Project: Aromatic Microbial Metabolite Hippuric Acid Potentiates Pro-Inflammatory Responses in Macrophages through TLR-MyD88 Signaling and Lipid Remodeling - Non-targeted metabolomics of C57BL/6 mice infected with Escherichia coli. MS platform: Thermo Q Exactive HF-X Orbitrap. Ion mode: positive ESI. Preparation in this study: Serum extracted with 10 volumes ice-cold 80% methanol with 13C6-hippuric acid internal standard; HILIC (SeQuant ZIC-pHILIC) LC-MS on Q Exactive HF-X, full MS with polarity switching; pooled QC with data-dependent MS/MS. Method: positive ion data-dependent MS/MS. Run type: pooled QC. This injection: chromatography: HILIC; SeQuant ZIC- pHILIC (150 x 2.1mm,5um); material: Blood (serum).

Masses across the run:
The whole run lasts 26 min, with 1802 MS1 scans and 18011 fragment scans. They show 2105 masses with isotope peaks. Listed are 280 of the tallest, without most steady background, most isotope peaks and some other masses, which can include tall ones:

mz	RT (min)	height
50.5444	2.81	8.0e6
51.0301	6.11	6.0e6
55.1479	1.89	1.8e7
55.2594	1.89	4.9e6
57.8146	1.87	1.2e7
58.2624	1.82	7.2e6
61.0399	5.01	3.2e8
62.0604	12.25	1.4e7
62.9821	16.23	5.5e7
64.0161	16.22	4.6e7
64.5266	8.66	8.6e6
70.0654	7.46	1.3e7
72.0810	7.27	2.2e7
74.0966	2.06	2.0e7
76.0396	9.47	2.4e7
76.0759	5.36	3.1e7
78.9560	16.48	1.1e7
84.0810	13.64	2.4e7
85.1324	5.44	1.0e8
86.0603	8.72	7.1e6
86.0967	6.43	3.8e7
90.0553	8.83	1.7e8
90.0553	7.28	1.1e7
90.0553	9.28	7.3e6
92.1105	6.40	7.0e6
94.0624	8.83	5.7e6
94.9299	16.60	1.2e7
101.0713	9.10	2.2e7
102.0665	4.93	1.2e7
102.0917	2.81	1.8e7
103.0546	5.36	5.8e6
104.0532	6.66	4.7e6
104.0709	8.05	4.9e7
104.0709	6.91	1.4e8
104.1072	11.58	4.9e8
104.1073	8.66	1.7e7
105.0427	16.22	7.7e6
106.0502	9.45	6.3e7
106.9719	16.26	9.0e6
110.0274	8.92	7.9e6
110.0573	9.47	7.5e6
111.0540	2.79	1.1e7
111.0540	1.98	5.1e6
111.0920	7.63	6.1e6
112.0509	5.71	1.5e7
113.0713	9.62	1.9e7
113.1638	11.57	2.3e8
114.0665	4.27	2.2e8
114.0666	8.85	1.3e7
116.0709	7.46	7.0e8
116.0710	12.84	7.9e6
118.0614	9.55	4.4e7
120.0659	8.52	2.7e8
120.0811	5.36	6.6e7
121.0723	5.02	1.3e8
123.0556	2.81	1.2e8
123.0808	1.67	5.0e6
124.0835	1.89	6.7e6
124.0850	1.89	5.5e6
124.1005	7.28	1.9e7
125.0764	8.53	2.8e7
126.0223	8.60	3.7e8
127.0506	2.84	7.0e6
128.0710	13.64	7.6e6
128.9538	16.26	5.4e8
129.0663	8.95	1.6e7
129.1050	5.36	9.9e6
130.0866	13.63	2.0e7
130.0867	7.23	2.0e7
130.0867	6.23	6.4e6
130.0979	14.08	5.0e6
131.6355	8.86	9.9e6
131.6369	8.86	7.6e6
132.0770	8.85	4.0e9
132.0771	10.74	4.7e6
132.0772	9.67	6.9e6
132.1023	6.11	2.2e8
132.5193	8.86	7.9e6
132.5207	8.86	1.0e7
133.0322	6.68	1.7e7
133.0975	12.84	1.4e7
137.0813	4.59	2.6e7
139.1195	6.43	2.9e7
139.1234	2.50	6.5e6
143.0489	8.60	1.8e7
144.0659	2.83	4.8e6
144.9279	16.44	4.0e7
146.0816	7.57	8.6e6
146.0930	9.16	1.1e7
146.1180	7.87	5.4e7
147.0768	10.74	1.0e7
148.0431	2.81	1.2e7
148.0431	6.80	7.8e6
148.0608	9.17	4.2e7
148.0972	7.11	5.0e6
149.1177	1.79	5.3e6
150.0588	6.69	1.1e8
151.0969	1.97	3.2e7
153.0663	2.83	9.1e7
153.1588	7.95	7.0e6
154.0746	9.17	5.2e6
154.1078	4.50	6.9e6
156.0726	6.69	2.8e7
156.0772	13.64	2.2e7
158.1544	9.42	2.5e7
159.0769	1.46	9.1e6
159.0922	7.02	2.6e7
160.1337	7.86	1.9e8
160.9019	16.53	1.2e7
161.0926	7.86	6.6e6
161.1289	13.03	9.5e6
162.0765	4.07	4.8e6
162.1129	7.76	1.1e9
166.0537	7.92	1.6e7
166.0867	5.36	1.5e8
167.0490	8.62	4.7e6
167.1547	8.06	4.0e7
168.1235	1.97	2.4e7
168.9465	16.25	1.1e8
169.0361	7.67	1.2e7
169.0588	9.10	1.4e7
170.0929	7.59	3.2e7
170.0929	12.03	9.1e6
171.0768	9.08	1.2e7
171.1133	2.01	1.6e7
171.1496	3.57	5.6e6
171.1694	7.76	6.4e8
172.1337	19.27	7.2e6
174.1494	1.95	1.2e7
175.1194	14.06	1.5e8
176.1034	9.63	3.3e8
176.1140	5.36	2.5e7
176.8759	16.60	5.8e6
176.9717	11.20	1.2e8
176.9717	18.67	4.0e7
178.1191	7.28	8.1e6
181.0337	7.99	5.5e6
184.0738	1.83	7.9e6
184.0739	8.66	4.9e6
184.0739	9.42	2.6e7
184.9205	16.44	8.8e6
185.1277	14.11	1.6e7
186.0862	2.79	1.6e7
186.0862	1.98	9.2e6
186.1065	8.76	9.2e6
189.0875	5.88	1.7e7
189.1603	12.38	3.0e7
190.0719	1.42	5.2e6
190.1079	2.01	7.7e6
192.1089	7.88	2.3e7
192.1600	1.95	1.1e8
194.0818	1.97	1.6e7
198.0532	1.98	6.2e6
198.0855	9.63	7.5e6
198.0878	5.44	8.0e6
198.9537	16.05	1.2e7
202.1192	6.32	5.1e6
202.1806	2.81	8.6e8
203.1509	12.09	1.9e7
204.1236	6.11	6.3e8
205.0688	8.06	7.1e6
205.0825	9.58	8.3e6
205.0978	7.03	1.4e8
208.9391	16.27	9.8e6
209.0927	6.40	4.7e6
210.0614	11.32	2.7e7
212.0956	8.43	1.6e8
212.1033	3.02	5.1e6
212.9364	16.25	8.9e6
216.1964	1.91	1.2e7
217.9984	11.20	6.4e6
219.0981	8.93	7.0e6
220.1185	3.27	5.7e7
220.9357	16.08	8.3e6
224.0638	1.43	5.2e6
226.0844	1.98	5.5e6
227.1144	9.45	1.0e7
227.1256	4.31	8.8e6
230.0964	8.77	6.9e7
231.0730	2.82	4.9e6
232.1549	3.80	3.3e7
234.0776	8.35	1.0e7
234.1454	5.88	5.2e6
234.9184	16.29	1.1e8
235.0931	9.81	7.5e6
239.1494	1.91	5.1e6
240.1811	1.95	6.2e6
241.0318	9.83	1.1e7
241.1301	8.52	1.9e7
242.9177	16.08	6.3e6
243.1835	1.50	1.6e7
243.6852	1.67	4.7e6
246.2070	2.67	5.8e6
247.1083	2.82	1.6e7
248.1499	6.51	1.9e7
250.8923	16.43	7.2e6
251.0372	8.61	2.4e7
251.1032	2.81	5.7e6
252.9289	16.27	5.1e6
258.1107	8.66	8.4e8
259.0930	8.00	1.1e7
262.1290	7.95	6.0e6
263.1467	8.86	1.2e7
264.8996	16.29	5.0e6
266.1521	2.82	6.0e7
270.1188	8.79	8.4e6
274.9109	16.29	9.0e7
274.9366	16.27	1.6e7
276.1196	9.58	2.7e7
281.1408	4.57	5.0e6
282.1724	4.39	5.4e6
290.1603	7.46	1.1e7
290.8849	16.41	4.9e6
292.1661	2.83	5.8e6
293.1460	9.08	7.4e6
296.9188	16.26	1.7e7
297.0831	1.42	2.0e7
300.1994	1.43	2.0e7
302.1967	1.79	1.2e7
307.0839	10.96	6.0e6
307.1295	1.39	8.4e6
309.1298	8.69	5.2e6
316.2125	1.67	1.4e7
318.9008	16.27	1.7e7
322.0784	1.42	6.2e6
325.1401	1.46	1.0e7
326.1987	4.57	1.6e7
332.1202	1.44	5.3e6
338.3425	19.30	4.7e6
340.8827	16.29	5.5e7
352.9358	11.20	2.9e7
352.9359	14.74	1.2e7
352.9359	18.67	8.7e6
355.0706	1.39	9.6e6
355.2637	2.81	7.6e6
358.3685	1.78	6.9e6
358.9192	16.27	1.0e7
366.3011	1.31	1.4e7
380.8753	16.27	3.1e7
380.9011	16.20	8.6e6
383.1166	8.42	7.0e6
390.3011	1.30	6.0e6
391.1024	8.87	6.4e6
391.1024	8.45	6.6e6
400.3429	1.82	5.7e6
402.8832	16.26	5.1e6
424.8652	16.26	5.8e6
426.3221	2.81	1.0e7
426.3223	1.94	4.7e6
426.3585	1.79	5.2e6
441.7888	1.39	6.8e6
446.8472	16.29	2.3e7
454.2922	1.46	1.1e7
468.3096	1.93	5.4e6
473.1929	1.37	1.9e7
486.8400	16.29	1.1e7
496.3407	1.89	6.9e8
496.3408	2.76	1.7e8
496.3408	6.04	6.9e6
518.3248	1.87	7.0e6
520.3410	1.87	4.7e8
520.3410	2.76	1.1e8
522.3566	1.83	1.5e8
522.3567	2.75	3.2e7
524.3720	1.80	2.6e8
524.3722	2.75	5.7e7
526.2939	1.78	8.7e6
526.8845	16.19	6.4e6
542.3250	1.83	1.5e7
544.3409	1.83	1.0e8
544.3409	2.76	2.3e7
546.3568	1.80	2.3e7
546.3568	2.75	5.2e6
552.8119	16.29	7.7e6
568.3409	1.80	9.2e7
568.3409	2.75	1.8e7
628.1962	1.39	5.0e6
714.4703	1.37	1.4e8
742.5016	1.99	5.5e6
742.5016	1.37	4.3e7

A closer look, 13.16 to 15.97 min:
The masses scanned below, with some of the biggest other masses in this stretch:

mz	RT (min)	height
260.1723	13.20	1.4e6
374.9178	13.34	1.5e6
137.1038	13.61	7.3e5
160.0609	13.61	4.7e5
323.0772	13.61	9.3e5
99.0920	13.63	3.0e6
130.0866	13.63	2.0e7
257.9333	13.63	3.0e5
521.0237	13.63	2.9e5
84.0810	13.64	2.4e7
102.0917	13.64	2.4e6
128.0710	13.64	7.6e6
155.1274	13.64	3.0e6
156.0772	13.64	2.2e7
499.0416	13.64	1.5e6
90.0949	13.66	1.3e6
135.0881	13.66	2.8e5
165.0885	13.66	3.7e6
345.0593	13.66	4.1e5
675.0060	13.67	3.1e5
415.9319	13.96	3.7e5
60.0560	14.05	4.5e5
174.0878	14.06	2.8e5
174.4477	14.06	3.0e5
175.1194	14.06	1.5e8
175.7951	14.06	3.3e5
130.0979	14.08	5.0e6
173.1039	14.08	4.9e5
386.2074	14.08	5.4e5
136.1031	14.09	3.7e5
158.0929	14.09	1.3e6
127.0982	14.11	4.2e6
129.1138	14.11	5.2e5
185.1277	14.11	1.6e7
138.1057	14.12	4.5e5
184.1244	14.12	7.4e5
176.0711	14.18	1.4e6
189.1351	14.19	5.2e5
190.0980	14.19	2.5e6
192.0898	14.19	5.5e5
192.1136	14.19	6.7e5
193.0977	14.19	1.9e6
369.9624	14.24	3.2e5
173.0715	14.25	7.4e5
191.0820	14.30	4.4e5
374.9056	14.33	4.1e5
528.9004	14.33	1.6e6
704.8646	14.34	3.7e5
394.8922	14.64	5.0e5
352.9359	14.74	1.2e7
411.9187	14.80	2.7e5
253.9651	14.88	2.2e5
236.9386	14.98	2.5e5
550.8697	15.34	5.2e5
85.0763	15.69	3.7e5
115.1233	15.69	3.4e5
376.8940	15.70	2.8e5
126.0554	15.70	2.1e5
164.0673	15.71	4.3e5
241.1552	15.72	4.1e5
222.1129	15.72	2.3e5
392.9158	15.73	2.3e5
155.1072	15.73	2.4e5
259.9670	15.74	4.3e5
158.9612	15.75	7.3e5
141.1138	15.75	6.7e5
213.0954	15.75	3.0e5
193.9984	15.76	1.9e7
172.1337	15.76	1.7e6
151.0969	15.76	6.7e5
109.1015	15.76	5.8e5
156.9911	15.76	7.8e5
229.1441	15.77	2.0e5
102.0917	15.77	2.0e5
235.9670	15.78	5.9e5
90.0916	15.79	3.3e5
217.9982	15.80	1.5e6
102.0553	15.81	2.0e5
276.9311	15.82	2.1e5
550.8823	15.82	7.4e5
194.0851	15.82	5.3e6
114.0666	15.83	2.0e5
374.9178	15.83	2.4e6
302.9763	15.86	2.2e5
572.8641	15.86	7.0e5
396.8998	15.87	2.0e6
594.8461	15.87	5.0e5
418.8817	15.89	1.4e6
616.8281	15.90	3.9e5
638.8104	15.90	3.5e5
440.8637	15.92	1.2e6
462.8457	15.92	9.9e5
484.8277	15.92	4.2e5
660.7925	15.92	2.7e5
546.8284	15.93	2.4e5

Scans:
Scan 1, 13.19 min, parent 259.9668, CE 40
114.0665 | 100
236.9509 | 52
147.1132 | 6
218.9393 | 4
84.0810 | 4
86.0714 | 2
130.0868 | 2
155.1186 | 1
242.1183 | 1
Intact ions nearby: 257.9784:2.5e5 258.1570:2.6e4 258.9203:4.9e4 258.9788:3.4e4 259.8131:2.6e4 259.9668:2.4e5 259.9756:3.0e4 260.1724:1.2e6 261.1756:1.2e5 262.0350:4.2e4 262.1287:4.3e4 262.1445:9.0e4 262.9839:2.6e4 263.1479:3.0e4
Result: No confident formula. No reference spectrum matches. The spectrum may be mixed.

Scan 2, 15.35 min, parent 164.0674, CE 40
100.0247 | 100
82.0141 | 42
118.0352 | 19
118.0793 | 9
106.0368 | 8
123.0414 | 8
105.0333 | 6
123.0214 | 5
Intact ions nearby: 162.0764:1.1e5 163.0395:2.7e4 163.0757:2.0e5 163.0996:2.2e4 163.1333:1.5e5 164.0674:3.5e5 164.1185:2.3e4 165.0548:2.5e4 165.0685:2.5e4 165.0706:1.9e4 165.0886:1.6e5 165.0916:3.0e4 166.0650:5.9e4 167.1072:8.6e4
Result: Likely magnesium adduct ion: MgC6H10N3O+.

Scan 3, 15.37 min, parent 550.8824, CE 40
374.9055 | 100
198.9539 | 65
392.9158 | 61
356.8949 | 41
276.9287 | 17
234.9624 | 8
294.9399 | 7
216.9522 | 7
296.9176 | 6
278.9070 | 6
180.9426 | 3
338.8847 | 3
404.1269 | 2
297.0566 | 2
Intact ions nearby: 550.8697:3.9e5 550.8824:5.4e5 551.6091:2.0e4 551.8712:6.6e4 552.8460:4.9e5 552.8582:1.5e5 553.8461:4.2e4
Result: Likely inorganic or metal-containing ion.

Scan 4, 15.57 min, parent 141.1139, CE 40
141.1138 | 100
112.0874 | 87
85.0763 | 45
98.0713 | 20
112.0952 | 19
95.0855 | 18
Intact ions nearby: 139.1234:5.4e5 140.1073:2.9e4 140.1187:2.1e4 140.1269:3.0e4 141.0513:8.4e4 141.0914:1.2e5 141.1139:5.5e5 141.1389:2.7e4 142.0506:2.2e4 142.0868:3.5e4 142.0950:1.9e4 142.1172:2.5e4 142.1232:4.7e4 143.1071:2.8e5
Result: [M+H]+ of C6H12N4; probably Methenamine, C1N2CN3CN1CN(C2)C3 or a near isomer. Class: Diazinanes.
Chance of each structure for C6H12N4 [M+H]+: 0.37 Methenamine, C1N2CN3CN1CN(C2)C3; 0.09 1,3,5,7-tetrazatricyclo[5.1.1.13,5]decane, C1N2CN1CN1CN(C1)C2; 0.03 1,2,3,4,5,6,7,8-octahydropyrazino[2,3-b]pyrazine, C1CNC2=C(N1)NCCN2; 0.51 none of these
Peaks: 85.0763 C4H9N2+ (C2H4N2 lost); 98.0713 C4H8N3+ (C2H5N lost); 112.0874 C5H10N3+ (CH3N lost); 141.1138 C6H13N4+ (precursor)

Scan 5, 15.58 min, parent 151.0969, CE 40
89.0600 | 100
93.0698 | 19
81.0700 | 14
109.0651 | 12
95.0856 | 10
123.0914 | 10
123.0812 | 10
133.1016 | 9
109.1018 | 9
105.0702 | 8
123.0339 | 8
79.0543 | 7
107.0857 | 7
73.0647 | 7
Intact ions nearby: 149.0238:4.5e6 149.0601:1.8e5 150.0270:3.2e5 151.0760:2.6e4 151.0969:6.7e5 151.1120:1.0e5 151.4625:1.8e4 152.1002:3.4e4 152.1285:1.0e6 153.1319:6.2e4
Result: C6H15O4+; most likely C6H14O4 as [M+H]+. No structure assigned.
Chance of each structure for C6H14O4 [M+H]+: 0.51 Triethylene glycol, OCCOCCOCCO; 0.49 none of these
Peaks: 73.0647 C4H9O+ (C2H6O3 lost); 79.0543 C6H7+; 89.0600 C4H9O2+ (C2H6O2 lost)

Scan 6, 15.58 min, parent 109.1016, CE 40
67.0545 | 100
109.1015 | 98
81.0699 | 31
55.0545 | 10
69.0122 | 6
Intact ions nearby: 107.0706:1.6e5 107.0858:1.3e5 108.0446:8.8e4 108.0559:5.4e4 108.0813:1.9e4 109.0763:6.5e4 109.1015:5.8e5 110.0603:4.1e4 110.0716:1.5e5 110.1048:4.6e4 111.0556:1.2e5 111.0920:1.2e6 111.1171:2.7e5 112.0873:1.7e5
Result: Ion formula C8H13+; adduct and structure open.
Peaks: 55.0545 C4H7+ (C4H6 lost); 67.0545 C5H7+ (C3H6 lost); 81.0699 C6H9+ (C2H4 lost); 109.1015 C8H13+ (precursor)

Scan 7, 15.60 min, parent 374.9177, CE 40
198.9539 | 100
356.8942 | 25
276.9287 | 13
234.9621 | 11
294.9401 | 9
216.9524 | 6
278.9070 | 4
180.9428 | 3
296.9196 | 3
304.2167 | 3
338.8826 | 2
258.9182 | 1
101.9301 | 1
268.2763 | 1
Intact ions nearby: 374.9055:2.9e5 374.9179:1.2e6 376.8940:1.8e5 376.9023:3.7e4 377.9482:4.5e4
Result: Likely inorganic or metal-containing ion.

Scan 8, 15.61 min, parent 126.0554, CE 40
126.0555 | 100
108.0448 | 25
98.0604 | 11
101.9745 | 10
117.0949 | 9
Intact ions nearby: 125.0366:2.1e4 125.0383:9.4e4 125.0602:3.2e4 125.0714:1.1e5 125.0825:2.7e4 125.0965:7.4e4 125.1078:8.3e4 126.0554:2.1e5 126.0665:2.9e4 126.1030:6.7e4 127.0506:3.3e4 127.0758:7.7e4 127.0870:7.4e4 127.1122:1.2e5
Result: Ion formula C6H8NO2+; adduct and structure open.
Chance of each structure: 0.06 5,6-dihydroxy-2-azabicyclo[2.2.1]heptan-3-one, O=C1NC2CC1C(O)C2O as [M+H-H2O]+; 0.04 3-hydroxy-1,3-dihydroazepin-2-one, O=C1NC=CC=CC1O as [M+H]+; 0.03 6-hydroxy-4-methyl-1H-pyridin-2-one, Cc1cc(O)nc(O)c1 as [M+H]+; 0.87 none of these
Peaks: 98.0604 C5H8NO+ (CO lost); 108.0448 C6H6NO+ (H2O lost); 126.0555 C6H8NO2+ (precursor)

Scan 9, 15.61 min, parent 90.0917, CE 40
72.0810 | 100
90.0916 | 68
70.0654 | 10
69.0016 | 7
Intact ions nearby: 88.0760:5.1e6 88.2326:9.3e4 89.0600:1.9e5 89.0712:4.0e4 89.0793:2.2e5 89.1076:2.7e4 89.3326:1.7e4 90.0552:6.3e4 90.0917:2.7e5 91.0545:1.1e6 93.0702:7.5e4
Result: Ion formula C4H12NO+; adduct and structure open. May be an in-source fragment.
Peaks: 72.0810 C4H10N+ (H2O lost); 90.0916 C4H12NO+ (precursor)

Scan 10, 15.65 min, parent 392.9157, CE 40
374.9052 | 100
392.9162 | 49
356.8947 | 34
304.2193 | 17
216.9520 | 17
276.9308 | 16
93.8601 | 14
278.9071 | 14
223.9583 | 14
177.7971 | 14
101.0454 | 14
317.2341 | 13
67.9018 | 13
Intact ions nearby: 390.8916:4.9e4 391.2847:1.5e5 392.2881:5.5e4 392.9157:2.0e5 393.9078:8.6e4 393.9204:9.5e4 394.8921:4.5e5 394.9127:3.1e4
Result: Likely inorganic or metal-containing ion.

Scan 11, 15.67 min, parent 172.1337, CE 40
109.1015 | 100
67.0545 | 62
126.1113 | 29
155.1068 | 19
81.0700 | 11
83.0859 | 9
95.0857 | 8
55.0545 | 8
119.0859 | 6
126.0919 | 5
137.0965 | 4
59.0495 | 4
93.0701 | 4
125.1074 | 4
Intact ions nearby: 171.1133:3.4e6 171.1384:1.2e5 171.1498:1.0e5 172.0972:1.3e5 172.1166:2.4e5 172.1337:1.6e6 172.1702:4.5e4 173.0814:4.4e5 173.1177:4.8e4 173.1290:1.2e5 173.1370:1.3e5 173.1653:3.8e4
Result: Ion formula C9H18NO2+; adduct and structure open.
Peaks: 55.0545 C4H7+ (C5H11NO2 lost); 59.0495 C3H7O+ (C6H11NO lost); 67.0545 C5H7+ (C4H11NO2 lost); 81.0700 C6H9+ (C3H9NO2 lost); 83.0859 C6H11+ (C3H7NO2 lost); 95.0857 C7H11+ (C2H7NO2 lost); 109.1015 C8H13+ (CH5NO2 lost); 119.0859 C9H11+ (2 H2O + NH3 lost); 137.0965 C9H13O+ (H2O + NH3 lost); 155.1068 C9H15O2+ (NH3 lost)

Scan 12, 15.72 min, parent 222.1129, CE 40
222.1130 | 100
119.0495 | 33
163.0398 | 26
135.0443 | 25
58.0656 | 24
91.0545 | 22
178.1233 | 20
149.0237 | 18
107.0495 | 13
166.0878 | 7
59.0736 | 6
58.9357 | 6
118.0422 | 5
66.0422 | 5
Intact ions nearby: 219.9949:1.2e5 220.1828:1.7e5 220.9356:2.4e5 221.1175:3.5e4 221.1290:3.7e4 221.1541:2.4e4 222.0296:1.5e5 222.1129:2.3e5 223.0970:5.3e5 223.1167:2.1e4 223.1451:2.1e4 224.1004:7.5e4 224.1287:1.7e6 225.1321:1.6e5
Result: C12H16NO3+; most likely C12H16NO3 as [M]+. No structure assigned.
Chance of each structure for C12H16NO3 [M]+: 0.20 C[N+](C)(C)CC(=O)c1ccc(C(=O)O)cc1 (in silico); 0.80 none of these
Peaks: 58.0656 C3H8N+ (C9H8O3 lost); 91.0545 C7H7+ (C5H9NO3 lost); 107.0495 C7H7O+ (C5H9NO2 lost); 118.0422 C8H6O+•; 119.0495 C8H7O+ (C4H9NO2 lost); 135.0443 C8H7O2+ (C4H9NO lost); 149.0237 C8H5O3+ (C4H11N lost); 163.0398 C9H7O3+ (C3H9N lost); 178.1233 C11H16NO+ (CO2 lost); 222.1130 C12H16NO3+ (precursor)

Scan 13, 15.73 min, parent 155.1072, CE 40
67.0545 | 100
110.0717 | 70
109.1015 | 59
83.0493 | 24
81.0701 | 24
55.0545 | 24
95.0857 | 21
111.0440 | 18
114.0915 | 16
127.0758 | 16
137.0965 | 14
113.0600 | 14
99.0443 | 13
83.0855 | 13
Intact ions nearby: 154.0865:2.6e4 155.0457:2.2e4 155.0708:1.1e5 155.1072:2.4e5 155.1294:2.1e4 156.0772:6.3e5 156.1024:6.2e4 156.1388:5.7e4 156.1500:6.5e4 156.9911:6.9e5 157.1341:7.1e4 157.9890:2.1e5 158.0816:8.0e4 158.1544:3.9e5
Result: Ion formula C9H15O2+; adduct and structure open.
Peaks: 55.0545 C4H7+ (C5H8O2 lost); 67.0545 C5H7+ (C4H8O2 lost); 81.0701 C6H9+ (C3H6O2 lost); 83.0493 C5H7O+ (C4H8O lost); 83.0855 C6H11+ (C3H4O2 lost); 95.0857 C7H11+ (C2H4O2 lost); 99.0443 C5H7O2+ (C4H8 lost); 109.1015 C8H13+ (CH2O2 lost); 111.0440 C6H7O2+ (C3H8 lost); 113.0600 C6H9O2+ (C3H6 lost); 127.0758 C7H11O2+ (C2H4 lost); 137.0965 C9H13O+ (H2O lost)

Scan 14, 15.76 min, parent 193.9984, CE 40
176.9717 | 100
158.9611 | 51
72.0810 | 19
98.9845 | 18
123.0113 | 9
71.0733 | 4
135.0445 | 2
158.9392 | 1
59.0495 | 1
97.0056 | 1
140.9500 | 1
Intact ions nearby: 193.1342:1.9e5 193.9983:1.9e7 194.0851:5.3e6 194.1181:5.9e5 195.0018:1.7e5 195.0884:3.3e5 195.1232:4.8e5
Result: Likely Medronic acid, O=P(O)(O)CP(=O)(O)O (CH6O6P2, [M+NH4]+). Class: Organic phosphonic acids and derivatives.
Chance of each structure for CH6O6P2 [M+NH4]+: 0.80 Medronic acid, O=P(O)(O)CP(=O)(O)O; 0.20 none of these
Peaks: 158.9611 CH5O5P2+ (H2O + NH3 lost); 176.9717 CH7O6P2+ (NH3 lost)

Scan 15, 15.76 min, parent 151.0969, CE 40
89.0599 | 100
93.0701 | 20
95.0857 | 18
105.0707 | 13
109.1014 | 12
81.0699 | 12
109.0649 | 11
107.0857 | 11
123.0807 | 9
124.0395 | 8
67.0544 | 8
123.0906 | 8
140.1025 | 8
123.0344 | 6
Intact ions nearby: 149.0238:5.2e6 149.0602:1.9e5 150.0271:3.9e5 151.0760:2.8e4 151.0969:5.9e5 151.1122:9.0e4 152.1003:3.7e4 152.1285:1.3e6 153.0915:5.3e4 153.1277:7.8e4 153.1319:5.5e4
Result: C6H15O4+; most likely C6H14O4 as [M+H]+. No structure assigned. Class: Organooxygen compounds.
Chance of each structure for C6H14O4 [M+H]+: 0.51 Triethylene glycol, OCCOCCOCCO; 0.49 none of these
Peaks: 67.0544 C5H7+; 89.0599 C4H9O2+ (C2H6O2 lost)

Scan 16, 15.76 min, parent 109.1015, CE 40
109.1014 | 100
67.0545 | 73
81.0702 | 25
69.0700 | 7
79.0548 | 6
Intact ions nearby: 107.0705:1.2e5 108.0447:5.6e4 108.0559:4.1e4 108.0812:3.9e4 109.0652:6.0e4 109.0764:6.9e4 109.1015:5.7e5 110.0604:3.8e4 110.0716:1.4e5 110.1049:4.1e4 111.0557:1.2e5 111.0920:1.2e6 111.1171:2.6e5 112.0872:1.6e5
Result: Ion formula C8H13+; adduct and structure open.
Peaks: 67.0545 C5H7+ (C3H6 lost); 69.0700 C5H9+ (C3H4 lost); 79.0548 C6H7+ (C2H6 lost); 81.0702 C6H9+ (C2H4 lost); 109.1014 C8H13+ (precursor)

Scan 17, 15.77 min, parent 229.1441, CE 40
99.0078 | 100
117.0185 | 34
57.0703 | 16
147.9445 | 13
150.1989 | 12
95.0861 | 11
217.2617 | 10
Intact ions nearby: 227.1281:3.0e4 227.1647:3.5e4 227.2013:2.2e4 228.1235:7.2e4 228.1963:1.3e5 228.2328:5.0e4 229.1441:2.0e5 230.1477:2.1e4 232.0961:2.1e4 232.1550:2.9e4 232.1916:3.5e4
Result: C12H21O4+; most likely C12H20O4 as [M+H]+. No structure assigned.
Peaks: 57.0703 C4H9+ (C8H12O4 lost); 95.0861 C7H11+ (C5H10O4 lost); 99.0078 C4H3O3+ (C8H18O lost); 117.0185 C4H5O4+ (C8H16 lost)

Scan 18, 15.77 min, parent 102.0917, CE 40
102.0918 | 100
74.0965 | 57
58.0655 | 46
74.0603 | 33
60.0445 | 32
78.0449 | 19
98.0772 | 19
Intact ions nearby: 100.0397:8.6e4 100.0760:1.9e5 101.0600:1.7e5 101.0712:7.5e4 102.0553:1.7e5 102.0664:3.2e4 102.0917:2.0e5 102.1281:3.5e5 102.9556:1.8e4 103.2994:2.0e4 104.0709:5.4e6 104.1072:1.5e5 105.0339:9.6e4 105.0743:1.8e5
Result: Ion formula C5H12NO+; adduct and structure open. May be an in-source fragment.
Peaks: 58.0655 C3H8N+ (C2H4O lost); 60.0445 C2H6NO+ (C3H6 lost); 74.0603 C3H8NO+ (C2H4 lost); 74.0965 C4H12N+ (CO lost); 102.0918 C5H12NO+ (precursor)

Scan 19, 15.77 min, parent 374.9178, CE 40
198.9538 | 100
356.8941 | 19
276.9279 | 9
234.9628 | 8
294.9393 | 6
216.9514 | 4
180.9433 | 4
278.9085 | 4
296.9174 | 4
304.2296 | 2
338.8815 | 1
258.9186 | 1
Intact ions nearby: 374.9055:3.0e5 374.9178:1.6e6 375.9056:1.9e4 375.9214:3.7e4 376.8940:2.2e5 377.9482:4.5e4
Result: Likely inorganic or metal-containing ion.

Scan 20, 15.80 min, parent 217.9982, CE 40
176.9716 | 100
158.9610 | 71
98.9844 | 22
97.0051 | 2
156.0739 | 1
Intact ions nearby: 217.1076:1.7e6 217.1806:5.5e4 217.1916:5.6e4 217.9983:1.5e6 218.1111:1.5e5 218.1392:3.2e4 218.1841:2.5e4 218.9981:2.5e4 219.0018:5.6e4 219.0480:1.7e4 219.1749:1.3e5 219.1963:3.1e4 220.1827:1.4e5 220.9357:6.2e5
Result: Ion formula probably C3H10NO6P2+.
Peaks: 158.9610 CH5O5P2+ (C2H5NO lost); 176.9716 CH7O6P2+ (C2H3N lost)

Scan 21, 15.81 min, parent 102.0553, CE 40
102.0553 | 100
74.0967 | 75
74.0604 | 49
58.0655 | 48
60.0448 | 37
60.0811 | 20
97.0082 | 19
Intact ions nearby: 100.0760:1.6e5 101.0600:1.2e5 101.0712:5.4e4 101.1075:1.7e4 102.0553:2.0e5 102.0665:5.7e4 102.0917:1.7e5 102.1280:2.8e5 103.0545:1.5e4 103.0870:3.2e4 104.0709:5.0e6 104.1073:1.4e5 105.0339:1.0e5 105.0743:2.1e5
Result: C4H8NO2+; most likely C4H7NO2 as [M+H]+. No structure assigned. The spectrum may be mixed.
Chance of each structure for C4H7NO2 [M+H]+: 0.15 Homoserine lactone, NC1CCOC1=O; 0.08 Acetoacetamide, CC(=O)CC(N)=O; 0.05 4-aminooxolan-2-one, NC1COC(=O)C1; 0.03 N-formyl-N-methylacetamide, CC(=O)N(C)C=O; 0.03 Diacetamide, CC(=O)NC(C)=O; 0.66 none of these
Peaks: 58.0655 C3H8N+ (CO2 lost); 60.0448 C2H6NO+ (C2H2O lost); 74.0604 C3H8NO+ (CO lost); 102.0553 C4H8NO2+ (precursor)

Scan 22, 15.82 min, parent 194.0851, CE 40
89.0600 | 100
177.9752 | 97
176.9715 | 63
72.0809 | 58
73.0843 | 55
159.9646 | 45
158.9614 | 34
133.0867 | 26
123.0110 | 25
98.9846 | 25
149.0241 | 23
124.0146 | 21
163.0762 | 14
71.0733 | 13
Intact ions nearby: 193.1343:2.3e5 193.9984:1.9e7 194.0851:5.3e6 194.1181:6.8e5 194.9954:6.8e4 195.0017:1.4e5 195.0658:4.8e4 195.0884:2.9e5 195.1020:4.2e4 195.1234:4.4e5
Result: Ion formula C7H16NO3S+; adduct and structure open. Another ion of the same compound would help confirm this. Some main peaks are unassigned, so the spectrum may be mixed. The spectrum may be mixed.

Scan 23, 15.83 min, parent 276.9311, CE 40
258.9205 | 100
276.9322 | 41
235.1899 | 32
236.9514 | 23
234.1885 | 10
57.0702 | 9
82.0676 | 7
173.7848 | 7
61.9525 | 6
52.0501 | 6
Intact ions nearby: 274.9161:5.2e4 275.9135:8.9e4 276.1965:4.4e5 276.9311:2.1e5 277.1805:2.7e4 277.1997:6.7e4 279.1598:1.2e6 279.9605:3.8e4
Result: Likely inorganic or metal-containing ion.

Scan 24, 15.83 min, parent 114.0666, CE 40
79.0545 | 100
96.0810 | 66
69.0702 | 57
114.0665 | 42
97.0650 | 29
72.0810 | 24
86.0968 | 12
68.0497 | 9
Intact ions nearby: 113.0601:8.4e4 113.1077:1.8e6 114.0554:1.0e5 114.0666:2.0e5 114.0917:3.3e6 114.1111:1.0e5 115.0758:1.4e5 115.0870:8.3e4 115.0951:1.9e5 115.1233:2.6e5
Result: Ion formula probably C4H8N3O+. The spectrum may be mixed.

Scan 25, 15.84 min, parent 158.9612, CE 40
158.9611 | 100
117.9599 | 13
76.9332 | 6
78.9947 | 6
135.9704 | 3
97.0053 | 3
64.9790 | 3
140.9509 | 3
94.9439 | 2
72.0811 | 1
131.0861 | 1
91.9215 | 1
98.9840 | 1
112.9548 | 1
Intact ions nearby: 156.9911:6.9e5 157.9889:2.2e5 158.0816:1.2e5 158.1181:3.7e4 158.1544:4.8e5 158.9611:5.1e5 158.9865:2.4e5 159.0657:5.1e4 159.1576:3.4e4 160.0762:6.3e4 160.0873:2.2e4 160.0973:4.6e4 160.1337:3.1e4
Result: Ion formula probably CH5O5P2+. May be an in-source fragment.

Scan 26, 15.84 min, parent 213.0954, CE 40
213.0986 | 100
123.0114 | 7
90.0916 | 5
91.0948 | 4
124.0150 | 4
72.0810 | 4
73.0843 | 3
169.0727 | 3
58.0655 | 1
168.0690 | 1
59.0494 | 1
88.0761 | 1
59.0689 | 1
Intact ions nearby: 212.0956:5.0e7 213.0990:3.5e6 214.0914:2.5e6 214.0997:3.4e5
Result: By mass alone: 90.0916 C4H12NO+, 88.0761 C4H10NO+, 59.0494 C3H7O+, 58.0655 C3H8N+. No confident formula. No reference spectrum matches. The spectrum may be mixed.

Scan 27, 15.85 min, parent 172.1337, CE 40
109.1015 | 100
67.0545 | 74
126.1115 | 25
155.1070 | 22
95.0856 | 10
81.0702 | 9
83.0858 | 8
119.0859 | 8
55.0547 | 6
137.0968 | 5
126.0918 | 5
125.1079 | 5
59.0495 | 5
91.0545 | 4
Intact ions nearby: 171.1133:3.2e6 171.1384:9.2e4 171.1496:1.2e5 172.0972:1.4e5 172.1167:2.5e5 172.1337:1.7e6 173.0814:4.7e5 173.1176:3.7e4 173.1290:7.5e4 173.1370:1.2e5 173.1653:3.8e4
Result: Ion formula C9H18NO2+; adduct and structure open.
Peaks: 55.0547 C4H7+ (C5H11NO2 lost); 59.0495 C3H7O+ (C6H11NO lost); 67.0545 C5H7+ (C4H11NO2 lost); 81.0702 C6H9+ (C3H9NO2 lost); 83.0858 C6H11+ (C3H7NO2 lost); 91.0545 C7H7+; 95.0856 C7H11+ (C2H7NO2 lost); 109.1015 C8H13+ (CH5NO2 lost); 119.0859 C9H11+ (2 H2O + NH3 lost); 137.0968 C9H13O+ (H2O + NH3 lost); 155.1070 C9H15O2+ (NH3 lost)

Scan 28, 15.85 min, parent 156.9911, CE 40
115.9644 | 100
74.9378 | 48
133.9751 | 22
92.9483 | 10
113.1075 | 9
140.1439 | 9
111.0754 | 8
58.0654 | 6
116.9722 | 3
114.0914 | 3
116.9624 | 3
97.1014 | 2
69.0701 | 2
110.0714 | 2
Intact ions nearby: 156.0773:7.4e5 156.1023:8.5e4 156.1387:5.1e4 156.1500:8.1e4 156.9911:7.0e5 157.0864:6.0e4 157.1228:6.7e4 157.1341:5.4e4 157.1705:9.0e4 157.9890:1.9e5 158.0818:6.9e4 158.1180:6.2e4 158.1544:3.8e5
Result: Likely inorganic or metal-containing ion.

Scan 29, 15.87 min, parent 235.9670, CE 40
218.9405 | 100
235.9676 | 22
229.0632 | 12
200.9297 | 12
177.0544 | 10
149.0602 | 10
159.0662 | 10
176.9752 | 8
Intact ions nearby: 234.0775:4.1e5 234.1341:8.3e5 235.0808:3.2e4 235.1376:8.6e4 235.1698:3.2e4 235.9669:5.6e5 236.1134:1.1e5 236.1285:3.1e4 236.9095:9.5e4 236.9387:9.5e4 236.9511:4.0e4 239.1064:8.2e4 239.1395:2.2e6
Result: Ion formula probably C5H7BrN3O3+.
Peaks: 200.9297 C5H2BrN2O2+ (H2O + NH3 lost); 218.9405 C5H4BrN2O3+ (NH3 lost); 235.9676 C5H7BrN3O3+ (precursor)

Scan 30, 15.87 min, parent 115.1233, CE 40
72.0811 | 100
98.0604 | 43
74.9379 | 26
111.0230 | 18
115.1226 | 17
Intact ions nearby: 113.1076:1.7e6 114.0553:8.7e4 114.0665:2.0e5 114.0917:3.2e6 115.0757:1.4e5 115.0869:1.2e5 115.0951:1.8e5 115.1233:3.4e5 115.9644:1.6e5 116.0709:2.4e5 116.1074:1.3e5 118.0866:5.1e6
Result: Ion formula C6H15N2+; adduct and structure open.
Chance of each structure for C6H14N2 [M+H]+: 0.08 1,4-Dimethylpiperazine, CN1CCN(C)CC1; 0.05 1-ethylpiperazine, CCN1CCNCC1; 0.87 none of these
Peaks: 72.0811 C4H10N+ (C2H5N lost); 115.1226 C6H15N2+ (precursor)

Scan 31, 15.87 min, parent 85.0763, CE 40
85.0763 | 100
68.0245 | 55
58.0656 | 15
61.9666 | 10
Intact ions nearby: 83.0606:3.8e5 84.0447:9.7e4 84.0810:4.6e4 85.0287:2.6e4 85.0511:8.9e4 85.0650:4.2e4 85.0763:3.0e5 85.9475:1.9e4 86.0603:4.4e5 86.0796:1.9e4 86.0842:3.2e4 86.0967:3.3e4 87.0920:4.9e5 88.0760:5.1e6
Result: Ion formula probably C4H9N2+. May be an in-source fragment.

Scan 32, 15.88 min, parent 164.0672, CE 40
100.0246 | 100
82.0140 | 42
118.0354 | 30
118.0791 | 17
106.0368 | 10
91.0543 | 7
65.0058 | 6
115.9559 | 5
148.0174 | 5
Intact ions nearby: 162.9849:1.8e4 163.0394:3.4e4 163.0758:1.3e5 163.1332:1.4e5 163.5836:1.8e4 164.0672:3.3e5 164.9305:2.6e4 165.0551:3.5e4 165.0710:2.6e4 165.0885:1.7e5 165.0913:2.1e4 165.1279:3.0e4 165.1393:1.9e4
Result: Likely magnesium adduct ion: MgC6H10N3O+.

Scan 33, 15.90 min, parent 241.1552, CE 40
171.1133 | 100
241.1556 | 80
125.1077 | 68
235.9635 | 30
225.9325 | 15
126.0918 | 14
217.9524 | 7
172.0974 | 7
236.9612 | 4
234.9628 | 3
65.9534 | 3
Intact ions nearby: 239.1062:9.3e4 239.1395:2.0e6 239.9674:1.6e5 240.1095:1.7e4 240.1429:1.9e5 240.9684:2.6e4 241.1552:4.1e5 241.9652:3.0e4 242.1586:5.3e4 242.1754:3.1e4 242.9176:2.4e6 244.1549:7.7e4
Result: Ion formula probably C12H21N2O3+.
Peaks: 125.1077 C7H13N2+ (C5H8O3 lost); 126.0918 C7H12NO+ (C5H9NO2 lost); 171.1133 C8H15N2O2+ (C4H6O lost); 172.0974 C8H14NO3+ (C4H7N lost); 241.1556 C12H21N2O3+ (precursor)

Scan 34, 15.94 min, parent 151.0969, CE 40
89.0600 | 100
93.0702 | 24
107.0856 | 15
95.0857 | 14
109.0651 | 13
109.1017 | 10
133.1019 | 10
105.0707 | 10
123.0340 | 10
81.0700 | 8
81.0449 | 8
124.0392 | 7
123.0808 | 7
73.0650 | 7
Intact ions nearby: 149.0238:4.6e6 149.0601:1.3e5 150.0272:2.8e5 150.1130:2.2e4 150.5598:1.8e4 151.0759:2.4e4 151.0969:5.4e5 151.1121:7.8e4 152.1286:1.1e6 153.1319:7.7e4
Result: C6H15O4+; most likely C6H14O4 as [M+H]+. No structure assigned.
Chance of each structure for C6H14O4 [M+H]+: 0.51 Triethylene glycol, OCCOCCOCCO; 0.49 none of these
Peaks: 73.0650 C4H9O+ (C2H6O3 lost); 89.0600 C4H9O2+ (C2H6O2 lost)

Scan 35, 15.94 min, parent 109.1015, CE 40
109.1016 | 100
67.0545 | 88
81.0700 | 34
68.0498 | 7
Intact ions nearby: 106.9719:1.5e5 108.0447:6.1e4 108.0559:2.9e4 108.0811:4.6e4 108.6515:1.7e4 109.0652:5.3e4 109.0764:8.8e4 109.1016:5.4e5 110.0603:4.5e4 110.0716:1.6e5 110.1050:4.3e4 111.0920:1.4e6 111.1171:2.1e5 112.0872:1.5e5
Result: Ion formula C8H13+; adduct and structure open.
Peaks: 67.0545 C5H7+ (C3H6 lost); 81.0700 C6H9+ (C2H4 lost); 109.1016 C8H13+ (precursor)

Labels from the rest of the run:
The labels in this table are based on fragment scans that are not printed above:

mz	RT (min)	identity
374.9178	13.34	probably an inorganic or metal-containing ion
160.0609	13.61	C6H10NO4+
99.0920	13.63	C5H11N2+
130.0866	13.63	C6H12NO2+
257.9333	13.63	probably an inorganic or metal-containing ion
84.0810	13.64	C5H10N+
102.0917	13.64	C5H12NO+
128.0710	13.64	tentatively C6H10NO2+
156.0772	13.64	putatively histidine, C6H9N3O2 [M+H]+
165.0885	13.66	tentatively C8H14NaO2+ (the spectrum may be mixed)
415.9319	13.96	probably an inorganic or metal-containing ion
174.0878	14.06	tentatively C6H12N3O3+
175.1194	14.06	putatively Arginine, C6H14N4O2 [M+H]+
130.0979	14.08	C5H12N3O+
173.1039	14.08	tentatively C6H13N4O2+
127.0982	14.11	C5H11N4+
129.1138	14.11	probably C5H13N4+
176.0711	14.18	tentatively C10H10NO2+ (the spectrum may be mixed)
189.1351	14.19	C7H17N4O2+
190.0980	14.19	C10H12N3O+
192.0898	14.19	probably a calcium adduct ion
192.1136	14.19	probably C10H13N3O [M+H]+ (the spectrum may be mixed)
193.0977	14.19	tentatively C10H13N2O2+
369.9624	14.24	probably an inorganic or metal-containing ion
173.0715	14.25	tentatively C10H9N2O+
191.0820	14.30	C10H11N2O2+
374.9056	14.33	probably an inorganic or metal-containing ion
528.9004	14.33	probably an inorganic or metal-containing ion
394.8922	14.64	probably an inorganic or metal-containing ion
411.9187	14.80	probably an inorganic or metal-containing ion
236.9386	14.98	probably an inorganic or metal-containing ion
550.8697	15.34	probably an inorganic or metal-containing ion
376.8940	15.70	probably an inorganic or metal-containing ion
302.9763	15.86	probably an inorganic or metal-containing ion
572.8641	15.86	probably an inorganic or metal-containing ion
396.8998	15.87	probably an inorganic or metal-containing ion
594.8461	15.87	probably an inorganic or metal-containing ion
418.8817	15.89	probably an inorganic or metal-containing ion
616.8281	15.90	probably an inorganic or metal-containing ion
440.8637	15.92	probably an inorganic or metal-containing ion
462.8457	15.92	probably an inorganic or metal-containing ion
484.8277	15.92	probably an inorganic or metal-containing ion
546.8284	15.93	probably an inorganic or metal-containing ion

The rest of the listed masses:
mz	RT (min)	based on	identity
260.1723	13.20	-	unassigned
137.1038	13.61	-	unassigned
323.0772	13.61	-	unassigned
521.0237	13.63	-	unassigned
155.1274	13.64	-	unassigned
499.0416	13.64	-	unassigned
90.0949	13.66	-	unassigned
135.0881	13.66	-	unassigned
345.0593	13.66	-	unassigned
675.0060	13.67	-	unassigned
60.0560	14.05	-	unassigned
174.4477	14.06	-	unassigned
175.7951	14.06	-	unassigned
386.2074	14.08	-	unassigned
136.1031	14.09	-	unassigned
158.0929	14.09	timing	probably [M+H-NH3]+ of the molecule that gives 175.1194 (putatively Arginine)
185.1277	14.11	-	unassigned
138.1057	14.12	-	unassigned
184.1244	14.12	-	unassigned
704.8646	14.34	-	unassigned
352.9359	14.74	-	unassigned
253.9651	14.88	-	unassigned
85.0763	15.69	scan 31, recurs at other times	tentatively C4H9N2+ (perhaps background, or a peak's tail)
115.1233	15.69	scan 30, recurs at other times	C6H15N2+ (perhaps background, or a peak's tail)
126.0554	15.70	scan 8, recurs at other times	C6H8NO2+ (perhaps background, or a peak's tail)
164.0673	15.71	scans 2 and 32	probably a magnesium adduct ion
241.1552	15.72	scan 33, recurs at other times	tentatively C12H21N2O3+ (perhaps background, or a peak's tail)
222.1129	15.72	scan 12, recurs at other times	probably C12H16NO3 [M]+ (perhaps background, or a peak's tail)
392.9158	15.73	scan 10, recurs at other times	probably an inorganic or metal-containing ion (perhaps background, or a peak's tail)
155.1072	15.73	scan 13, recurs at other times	C9H15O2+ (perhaps background, or a peak's tail)
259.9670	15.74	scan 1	unassigned
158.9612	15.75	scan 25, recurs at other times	tentatively CH5O5P2+ (perhaps background, or a peak's tail)
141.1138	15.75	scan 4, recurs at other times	likely Methenamine or an isomer, C6H12N4 [M+H]+, usually a lab contaminant (perhaps background, or a peak's tail)
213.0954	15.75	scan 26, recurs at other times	unassigned (perhaps background, or a peak's tail)
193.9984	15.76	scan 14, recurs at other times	likely Medronic acid, CH6O6P2 [M+NH4]+ (perhaps background, or a peak's tail)
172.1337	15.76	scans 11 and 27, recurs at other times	C9H18NO2+ (perhaps background, or a peak's tail)
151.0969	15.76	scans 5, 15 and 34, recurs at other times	probably C6H14O4 [M+H]+ (perhaps background, or a peak's tail)
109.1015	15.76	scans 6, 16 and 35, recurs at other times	C8H13+ (perhaps background, or a peak's tail)
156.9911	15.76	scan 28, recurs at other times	probably an inorganic or metal-containing ion (perhaps background, or a peak's tail)
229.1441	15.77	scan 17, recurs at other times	probably C12H20O4 [M+H]+ (perhaps background, or a peak's tail)
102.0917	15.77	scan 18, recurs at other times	C5H12NO+ (perhaps background, or a peak's tail)
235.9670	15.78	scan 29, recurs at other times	tentatively C5H7BrN3O3+ (perhaps background, or a peak's tail)
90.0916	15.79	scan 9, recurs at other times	C4H12NO+ (perhaps background, or a peak's tail)
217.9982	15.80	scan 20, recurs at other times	tentatively C3H10NO6P2+ (perhaps background, or a peak's tail)
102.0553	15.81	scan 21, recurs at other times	probably C4H7NO2 [M+H]+ (the spectrum may be mixed) (perhaps background, or a peak's tail)
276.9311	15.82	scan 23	probably an inorganic or metal-containing ion
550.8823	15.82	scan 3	probably an inorganic or metal-containing ion
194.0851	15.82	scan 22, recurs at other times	probably C7H16NO3S+ (the spectrum may be mixed) (perhaps background, or a peak's tail)
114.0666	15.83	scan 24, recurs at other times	tentatively C4H8N3O+ (the spectrum may be mixed) (perhaps background, or a peak's tail)
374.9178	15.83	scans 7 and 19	probably an inorganic or metal-containing ion
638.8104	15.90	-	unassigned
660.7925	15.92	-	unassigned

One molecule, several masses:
- At 14.06 min, 2 masses probably come from one molecule, putatively Arginine (C6H14N4O2): 175.1194 [M+H]+ and 158.0929 [M+H-NH3]+.